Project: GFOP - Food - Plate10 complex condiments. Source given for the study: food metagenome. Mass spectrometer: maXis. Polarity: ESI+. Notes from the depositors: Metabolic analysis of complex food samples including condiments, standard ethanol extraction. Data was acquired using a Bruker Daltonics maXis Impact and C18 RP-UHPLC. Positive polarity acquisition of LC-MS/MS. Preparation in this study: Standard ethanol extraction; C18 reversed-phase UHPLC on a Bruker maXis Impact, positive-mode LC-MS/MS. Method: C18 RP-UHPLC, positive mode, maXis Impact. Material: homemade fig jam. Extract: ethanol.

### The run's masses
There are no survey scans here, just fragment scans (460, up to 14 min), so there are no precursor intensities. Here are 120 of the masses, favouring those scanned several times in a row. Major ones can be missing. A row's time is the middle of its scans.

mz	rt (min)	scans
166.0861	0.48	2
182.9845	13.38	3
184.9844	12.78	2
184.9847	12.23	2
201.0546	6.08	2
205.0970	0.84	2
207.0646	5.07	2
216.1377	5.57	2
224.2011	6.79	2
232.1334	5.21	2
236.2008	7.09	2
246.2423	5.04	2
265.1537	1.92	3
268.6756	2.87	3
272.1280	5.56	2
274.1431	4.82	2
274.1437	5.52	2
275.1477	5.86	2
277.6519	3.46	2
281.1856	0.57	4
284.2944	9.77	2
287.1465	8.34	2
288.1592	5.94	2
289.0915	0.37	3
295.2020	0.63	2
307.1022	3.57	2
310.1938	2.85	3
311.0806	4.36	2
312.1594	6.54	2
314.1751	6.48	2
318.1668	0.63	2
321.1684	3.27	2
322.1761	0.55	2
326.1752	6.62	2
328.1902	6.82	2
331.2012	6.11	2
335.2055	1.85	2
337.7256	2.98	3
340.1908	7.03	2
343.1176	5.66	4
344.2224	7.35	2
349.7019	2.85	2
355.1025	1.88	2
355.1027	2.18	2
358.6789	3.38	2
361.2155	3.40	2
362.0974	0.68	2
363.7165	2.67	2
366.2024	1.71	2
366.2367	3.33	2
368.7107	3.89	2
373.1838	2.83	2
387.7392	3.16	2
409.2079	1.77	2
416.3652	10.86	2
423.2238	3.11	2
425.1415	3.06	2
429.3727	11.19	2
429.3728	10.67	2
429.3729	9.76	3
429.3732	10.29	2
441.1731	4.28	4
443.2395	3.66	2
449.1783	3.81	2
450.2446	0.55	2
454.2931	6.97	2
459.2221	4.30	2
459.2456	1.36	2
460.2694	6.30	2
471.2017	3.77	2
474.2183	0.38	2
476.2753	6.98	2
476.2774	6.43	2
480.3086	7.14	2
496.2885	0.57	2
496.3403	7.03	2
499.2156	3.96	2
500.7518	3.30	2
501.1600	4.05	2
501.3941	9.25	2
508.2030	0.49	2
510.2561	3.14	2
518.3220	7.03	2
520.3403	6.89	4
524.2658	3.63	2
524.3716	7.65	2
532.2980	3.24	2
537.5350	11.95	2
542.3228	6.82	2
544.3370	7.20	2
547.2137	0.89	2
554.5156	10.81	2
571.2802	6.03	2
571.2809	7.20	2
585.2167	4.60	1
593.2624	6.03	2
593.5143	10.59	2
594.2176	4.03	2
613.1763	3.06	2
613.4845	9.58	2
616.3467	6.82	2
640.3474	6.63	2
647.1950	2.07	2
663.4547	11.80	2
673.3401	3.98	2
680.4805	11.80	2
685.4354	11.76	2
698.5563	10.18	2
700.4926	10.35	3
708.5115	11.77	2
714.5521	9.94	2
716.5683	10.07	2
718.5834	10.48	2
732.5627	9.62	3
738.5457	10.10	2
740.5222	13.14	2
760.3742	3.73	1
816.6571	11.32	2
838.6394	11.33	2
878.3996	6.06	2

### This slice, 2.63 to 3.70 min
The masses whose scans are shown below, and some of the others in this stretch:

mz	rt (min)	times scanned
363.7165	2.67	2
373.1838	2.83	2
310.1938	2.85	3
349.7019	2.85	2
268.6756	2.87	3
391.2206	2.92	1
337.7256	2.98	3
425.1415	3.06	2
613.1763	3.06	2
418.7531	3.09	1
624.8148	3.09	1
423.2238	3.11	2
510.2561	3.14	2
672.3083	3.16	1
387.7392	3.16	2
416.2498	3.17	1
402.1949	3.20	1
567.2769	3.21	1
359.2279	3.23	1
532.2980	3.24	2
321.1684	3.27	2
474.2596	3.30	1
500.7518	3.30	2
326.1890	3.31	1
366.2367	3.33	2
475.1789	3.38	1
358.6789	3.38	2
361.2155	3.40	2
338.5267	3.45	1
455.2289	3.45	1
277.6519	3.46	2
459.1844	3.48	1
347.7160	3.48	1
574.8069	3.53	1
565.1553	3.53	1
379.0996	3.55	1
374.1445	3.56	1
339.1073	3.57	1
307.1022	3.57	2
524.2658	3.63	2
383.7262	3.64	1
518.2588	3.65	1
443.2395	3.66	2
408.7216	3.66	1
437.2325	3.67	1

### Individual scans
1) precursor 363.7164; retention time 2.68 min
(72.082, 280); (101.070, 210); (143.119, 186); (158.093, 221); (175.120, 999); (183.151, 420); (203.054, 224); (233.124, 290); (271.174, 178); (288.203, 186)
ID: Small ions: 101.070 C4H9N2O+.

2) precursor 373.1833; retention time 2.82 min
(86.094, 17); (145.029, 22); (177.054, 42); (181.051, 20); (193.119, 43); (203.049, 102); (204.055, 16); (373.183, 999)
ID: Ion C16H30NaO8+, likely [M+Na]+ of C16H30O8; structure open.

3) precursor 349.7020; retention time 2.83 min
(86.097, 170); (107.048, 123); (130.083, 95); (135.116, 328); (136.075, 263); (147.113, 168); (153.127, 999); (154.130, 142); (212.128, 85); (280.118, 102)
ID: Small ions: 135.116 C10H15+, 86.097 C5H12N+.

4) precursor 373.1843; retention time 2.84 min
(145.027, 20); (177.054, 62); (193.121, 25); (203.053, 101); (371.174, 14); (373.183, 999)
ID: Ion C16H30NaO8+, likely [M+Na]+ of C16H30O8; structure open. A better scan would help confirm this.
Peak formulas, by exact mass:
- m/z 373.183 C16H30NaO8+ precursor
- m/z 203.053 C6H12NaO6+
- m/z 193.121 C12H17O2+
- m/z 177.054 C10H9O3+
- m/z 145.027 C9H5O2+

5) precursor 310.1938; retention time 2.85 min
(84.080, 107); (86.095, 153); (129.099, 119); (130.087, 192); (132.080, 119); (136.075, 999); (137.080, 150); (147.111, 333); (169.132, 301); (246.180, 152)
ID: Small ions: 132.080 C9H10N+, 86.095 C5H12N+, 84.080 C5H10N+.

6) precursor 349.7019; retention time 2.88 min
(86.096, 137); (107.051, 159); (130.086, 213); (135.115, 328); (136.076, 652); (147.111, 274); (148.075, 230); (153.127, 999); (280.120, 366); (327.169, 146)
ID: Small ions: 136.076 C8H10NO+, 130.086 C6H12NO2+, 86.096 C5H12N+.

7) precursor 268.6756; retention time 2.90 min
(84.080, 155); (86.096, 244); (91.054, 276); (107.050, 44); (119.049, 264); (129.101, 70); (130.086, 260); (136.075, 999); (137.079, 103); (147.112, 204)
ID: No confident match or formula.

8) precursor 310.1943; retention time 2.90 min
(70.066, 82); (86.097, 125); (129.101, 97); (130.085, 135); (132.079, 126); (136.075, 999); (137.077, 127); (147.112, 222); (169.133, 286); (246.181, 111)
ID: Ranked ion formulas (unconfirmed): C16H28N3OS+, score 0.16. Small ions: 86.097 C5H12N+, 70.066 C4H8N+.

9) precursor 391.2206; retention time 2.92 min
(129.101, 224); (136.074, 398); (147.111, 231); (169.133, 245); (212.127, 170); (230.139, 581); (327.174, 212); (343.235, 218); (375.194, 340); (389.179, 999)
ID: Small ions: 169.133 C9H17N2O+.

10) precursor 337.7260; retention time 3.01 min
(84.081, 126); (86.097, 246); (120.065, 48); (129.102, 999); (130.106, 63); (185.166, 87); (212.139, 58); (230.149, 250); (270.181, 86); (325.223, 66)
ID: Small ions: 129.102 C6H13N2O+, 86.097 C5H12N+, 84.081 C5H10N+.

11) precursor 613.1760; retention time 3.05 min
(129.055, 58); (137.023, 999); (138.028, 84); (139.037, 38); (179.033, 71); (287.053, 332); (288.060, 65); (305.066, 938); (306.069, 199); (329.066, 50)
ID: Composition C27H33O16+; not identified further.
Peak formulas, by exact mass:
- m/z 329.066 C17H13O7+
- m/z 305.066 C15H13O7+
- m/z 287.053 C15H11O6+
- m/z 179.033 C9H7O4+
- m/z 137.023 C7H5O3+
- m/z 129.055 C6H9O3+

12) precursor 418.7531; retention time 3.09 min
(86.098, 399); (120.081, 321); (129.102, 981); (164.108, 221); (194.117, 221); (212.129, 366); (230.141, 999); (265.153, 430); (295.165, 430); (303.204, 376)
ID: Small ions: 120.081 C8H10N+.

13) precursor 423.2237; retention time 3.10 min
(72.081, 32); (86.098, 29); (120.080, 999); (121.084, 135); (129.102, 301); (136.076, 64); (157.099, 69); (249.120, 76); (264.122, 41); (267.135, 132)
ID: Ion C20H31N4O6+, likely [M+H]+ of C20H30N4O6; structure open. Likely class: Polypeptides.
Structure candidates for C20H30N4O6 [M+H]+, most likely first:
- 17% CC(C)C(NC(=O)CN)C(=O)NC(Cc1ccccc1)C(=O)NC(C(=O)O)C(C)O (in silico)
- 83% other
Peak formulas, by exact mass:
- m/z 264.122 C14H18NO4+
- m/z 136.076 C8H10NO+
- m/z 129.102 C6H13N2O+
- m/z 120.080 C8H10N+

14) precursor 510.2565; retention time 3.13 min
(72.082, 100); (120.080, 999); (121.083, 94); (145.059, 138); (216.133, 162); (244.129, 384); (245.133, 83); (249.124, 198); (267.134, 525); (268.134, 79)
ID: Ion C23H36N5O8+, likely [M+H]+ of C23H35N5O8; structure open. Likely class: Carboxylic acids and derivatives.
Peak formulas, by exact mass:
- m/z 267.134 C13H19N2O4+
- m/z 249.124 C13H17N2O3+
- m/z 244.129 C10H18N3O4+
- m/z 216.133 C9H18N3O3+
- m/z 120.080 C8H10N+

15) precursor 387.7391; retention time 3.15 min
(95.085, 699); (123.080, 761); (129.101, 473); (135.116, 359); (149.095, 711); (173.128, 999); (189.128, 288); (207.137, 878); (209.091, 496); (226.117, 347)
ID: Small ions: 135.116 C10H15+, 95.085 C7H11+.

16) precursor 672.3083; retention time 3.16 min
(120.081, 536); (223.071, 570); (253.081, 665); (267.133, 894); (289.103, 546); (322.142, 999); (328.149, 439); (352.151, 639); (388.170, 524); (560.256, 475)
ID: Small ions: 120.081 C8H10N+.

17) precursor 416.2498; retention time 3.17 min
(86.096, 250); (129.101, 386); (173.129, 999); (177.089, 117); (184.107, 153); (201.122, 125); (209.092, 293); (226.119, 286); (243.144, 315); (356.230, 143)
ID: Small ions: 86.096 C5H12N+.

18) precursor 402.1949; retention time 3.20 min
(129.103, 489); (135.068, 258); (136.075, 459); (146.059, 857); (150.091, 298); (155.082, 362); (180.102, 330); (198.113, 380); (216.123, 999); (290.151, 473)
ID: Small ions: 129.103 C6H13N2O+.

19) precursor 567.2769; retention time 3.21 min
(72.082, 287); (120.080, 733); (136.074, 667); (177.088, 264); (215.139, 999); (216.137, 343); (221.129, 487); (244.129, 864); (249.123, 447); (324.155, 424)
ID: Best ion formula, uncertain: C25H39N6O9+.
Peak formulas, by exact mass:
- m/z 324.155 C15H22N3O5+
- m/z 249.123 C13H17N2O3+
- m/z 244.129 C10H18N3O4+
- m/z 221.129 C12H17N2O2+
- m/z 216.137 C14H18NO+
- m/z 215.139 C10H19N2O3+
- m/z 177.088 C7H9N6+
- m/z 136.074 C6H8N4+•
- m/z 120.080 C8H10N+
- m/z 72.082 C4H10N+

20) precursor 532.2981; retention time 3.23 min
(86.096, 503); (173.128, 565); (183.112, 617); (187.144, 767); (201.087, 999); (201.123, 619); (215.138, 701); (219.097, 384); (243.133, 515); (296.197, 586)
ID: Ion C23H42N5O9+, likely [M+H]+ of C23H41N5O9; structure open. Likely class: Carboxylic acids and derivatives.
Structure candidates for C23H41N5O9 [M+H]+, most likely first:
- 11% CC(C)CC(NC(=O)C(NC(=O)C(N)C(C)C)C(C)O)C(=O)NC(CCC(=O)O)C(=O)NC(C)C(=O)O (in silico)
- 89% other
Peak formulas, by exact mass:
- m/z 296.197 C15H26N3O3+
- m/z 243.133 C11H19N2O4+
- m/z 219.097 C8H15N2O5+
- m/z 215.138 C10H19N2O3+
- m/z 201.123 C9H17N2O3+
- m/z 201.087 C8H13N2O4+
- m/z 187.144 C9H19N2O2+
- m/z 183.112 C9H15N2O2+
- m/z 173.128 C8H17N2O2+
- m/z 86.096 C5H12N+

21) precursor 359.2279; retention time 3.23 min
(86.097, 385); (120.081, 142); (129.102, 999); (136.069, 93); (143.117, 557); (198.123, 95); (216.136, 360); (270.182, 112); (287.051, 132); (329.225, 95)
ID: Small ions: 129.102 C6H13N2O+, 120.081 C8H10N+, 86.097 C5H12N+.

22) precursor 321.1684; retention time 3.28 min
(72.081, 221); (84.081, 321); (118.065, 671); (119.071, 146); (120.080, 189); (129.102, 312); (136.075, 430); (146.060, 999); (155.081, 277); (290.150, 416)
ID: Small ions: 129.102 C6H13N2O+, 120.080 C8H10N+, 118.065 C8H8N+, 84.081 C5H10N+, 72.081 C4H10N+.

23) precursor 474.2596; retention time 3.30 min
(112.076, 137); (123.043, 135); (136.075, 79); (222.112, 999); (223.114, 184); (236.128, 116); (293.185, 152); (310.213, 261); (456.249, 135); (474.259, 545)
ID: Mass differences fit H2O to 456.249. Small ions: 112.076 C6H10NO+.

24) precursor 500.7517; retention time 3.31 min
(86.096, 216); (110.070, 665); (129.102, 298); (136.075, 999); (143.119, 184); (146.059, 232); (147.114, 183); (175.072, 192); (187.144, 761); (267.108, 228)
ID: Small ions: 136.075 C8H10NO+, 129.102 C6H13N2O+, 110.070 C5H8N3+, 86.096 C5H12N+.

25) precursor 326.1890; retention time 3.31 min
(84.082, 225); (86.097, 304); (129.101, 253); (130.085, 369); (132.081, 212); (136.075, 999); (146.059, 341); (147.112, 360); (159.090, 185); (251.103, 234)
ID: Ranked ion formulas (unconfirmed): C16H28N3O2S+, score 0.12. Small ions: 147.112 C6H15N2O2+, 132.081 C9H10N+, 86.097 C5H12N+.

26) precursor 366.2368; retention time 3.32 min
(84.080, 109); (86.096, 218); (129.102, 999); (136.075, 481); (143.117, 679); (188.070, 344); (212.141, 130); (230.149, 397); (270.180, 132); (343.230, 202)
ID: Small ions: 129.102 C6H13N2O+, 86.096 C5H12N+, 84.080 C5H10N+.

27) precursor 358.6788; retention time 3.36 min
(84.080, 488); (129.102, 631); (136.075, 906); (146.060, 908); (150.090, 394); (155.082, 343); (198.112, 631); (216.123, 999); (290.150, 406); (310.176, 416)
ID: Small ions: 129.102 C6H13N2O+, 84.080 C5H10N+.

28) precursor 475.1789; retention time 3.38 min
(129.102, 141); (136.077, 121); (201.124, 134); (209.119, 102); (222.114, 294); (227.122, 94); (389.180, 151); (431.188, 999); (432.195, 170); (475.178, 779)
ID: Mass differences fit CO2 to 431.188.

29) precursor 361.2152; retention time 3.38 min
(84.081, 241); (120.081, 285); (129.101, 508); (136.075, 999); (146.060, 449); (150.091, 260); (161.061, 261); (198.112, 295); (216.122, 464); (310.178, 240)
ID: Small ions: 150.091 C9H12NO+, 120.081 C8H10N+, 84.081 C5H10N+.

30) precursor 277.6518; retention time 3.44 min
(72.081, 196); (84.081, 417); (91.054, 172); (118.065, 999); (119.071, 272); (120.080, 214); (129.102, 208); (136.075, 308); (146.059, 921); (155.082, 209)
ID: Small ions: 72.081 C4H10N+.

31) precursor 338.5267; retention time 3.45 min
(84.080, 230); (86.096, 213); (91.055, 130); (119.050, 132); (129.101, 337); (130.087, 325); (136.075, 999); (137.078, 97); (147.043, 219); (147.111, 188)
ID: Small ions: 91.055 C7H7+, 86.096 C5H12N+, 84.080 C5H10N+.

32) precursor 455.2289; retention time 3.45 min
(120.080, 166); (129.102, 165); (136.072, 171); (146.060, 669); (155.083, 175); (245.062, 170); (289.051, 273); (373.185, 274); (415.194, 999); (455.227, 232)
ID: Small ions: 129.102 C6H13N2O+, 120.080 C8H10N+.

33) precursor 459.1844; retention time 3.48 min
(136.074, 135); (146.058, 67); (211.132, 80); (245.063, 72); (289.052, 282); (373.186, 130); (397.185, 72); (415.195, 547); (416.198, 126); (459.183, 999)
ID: Ranked ion formulas (unconfirmed): C23H25F2N4O4+, score 0.27. Mass differences fit CO2 to 415.195.

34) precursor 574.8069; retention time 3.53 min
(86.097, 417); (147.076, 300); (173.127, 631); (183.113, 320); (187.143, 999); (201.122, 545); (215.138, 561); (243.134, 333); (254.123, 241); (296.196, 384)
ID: Small ions: 147.076 C5H11N2O3+, 86.097 C5H12N+.

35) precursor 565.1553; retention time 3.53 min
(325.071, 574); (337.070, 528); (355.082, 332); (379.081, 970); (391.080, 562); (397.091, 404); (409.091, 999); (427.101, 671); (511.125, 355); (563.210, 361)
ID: Composition C26H29O14+; not identified further.

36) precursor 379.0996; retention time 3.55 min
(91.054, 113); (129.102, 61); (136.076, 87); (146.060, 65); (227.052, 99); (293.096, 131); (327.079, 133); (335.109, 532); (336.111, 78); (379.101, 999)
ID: Mass differences fit CO2 to 335.109. Small ions: 136.076 C8H10NO+, 91.054 C7H7+.

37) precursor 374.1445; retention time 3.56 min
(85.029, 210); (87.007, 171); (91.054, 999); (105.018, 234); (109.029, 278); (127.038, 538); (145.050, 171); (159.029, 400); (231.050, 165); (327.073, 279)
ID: [M+NH4]+ of C16H20O9; a weak lead is O=C(O)CC(=O)OCC1OC(OCc2ccccc2)C(O)C(O)C1O or something close to it.
Peak formulas, by exact mass:
- m/z 231.050 C9H11O7+
- m/z 159.029 C6H7O5+
- m/z 145.050 C6H9O4+
- m/z 127.038 C6H7O3+
- m/z 109.029 C6H5O2+
- m/z 105.018 C3H5O4+
- m/z 91.054 C7H7+
- m/z 87.007 C3H3O3+

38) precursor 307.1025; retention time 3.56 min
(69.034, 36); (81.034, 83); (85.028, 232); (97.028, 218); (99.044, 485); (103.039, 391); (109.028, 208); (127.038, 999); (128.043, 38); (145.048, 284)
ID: Composition C12H19O9+; not identified further.
Peak formulas, by exact mass:
- m/z 145.048 C6H9O4+
- m/z 127.038 C6H7O3+
- m/z 109.028 C6H5O2+
- m/z 103.039 C4H7O3+
- m/z 99.044 C5H7O2+
- m/z 97.028 C5H5O2+
- m/z 85.028 C4H5O2+
- m/z 81.034 C5H5O+

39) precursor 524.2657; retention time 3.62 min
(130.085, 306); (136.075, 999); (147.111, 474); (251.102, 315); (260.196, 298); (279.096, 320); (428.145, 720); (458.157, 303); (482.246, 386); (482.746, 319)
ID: Unknown.

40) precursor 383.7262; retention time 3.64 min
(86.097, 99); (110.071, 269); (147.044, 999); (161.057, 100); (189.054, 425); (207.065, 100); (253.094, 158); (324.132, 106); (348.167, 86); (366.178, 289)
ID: Small ions: 110.071 C5H8N3+, 86.097 C5H12N+.

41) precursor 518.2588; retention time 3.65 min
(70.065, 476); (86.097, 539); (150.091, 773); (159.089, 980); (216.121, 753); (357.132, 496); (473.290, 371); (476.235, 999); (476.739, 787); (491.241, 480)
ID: Small ions: 150.091 C9H12NO+, 86.097 C5H12N+, 70.065 C4H8N+.

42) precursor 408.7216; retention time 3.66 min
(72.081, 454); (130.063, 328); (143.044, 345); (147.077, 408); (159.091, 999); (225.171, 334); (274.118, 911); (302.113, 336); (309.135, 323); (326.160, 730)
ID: Small ions: 159.091 C10H11N2+, 143.044 C5H7N2O3+, 72.081 C4H10N+.

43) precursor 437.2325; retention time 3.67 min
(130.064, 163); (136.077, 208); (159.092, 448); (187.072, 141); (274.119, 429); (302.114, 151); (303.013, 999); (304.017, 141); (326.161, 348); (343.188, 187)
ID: Small ions: 159.092 C10H11N2+, 130.064 C9H8N+.

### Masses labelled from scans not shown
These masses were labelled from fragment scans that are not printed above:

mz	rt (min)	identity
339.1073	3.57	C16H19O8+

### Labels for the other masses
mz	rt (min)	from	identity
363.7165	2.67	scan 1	unknown
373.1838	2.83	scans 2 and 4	probably C16H30O8 [M+Na]+
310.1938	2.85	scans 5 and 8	unknown
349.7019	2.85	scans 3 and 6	unknown
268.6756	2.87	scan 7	unknown
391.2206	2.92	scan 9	unknown
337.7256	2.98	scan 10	unknown
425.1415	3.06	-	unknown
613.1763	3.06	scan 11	C27H33O16+
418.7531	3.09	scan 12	unknown
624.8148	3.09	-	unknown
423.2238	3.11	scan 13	probably C20H30N4O6 [M+H]+
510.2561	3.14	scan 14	probably C23H35N5O8 [M+H]+
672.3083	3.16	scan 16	unknown
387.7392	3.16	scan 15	unknown
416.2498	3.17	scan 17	unknown
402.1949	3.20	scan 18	unknown
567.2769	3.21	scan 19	tentatively C25H39N6O9+
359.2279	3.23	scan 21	unknown
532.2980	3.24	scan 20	probably C23H41N5O9 [M+H]+
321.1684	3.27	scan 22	unknown
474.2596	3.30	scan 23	unknown
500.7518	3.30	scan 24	unknown
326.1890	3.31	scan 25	unknown
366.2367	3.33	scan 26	unknown
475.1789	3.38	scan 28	unknown
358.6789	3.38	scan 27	unknown
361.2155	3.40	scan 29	unknown
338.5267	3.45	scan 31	unknown
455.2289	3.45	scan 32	unknown
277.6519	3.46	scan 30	unknown
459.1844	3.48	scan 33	unknown
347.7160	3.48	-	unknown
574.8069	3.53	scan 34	unknown
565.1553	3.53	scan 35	probably C26H29O14+
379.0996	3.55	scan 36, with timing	probably [M+Na]+ of the molecule that gives 374.1445 (tentatively O=C(O)CC(=O)OCC1OC(OCc2ccccc2)C(O)C(O)C1O or an isomer)
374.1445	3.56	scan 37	tentatively O=C(O)CC(=O)OCC1OC(OCc2ccccc2)C(O)C(O)C1O or an isomer, C16H20O9 [M+NH4]+
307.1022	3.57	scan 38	C12H19O9+
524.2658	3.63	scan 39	unknown
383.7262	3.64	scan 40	unknown
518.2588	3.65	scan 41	unknown
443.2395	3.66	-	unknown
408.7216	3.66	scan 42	unknown
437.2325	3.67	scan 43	unknown

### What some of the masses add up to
- At 3.56 min, 2 masses probably come from one molecule, tentatively O=C(O)CC(=O)OCC1OC(OCc2ccccc2)C(O)C(O)C1O or an isomer (C16H20O9): 374.1445 [M+NH4]+ and 379.0996 [M+Na]+.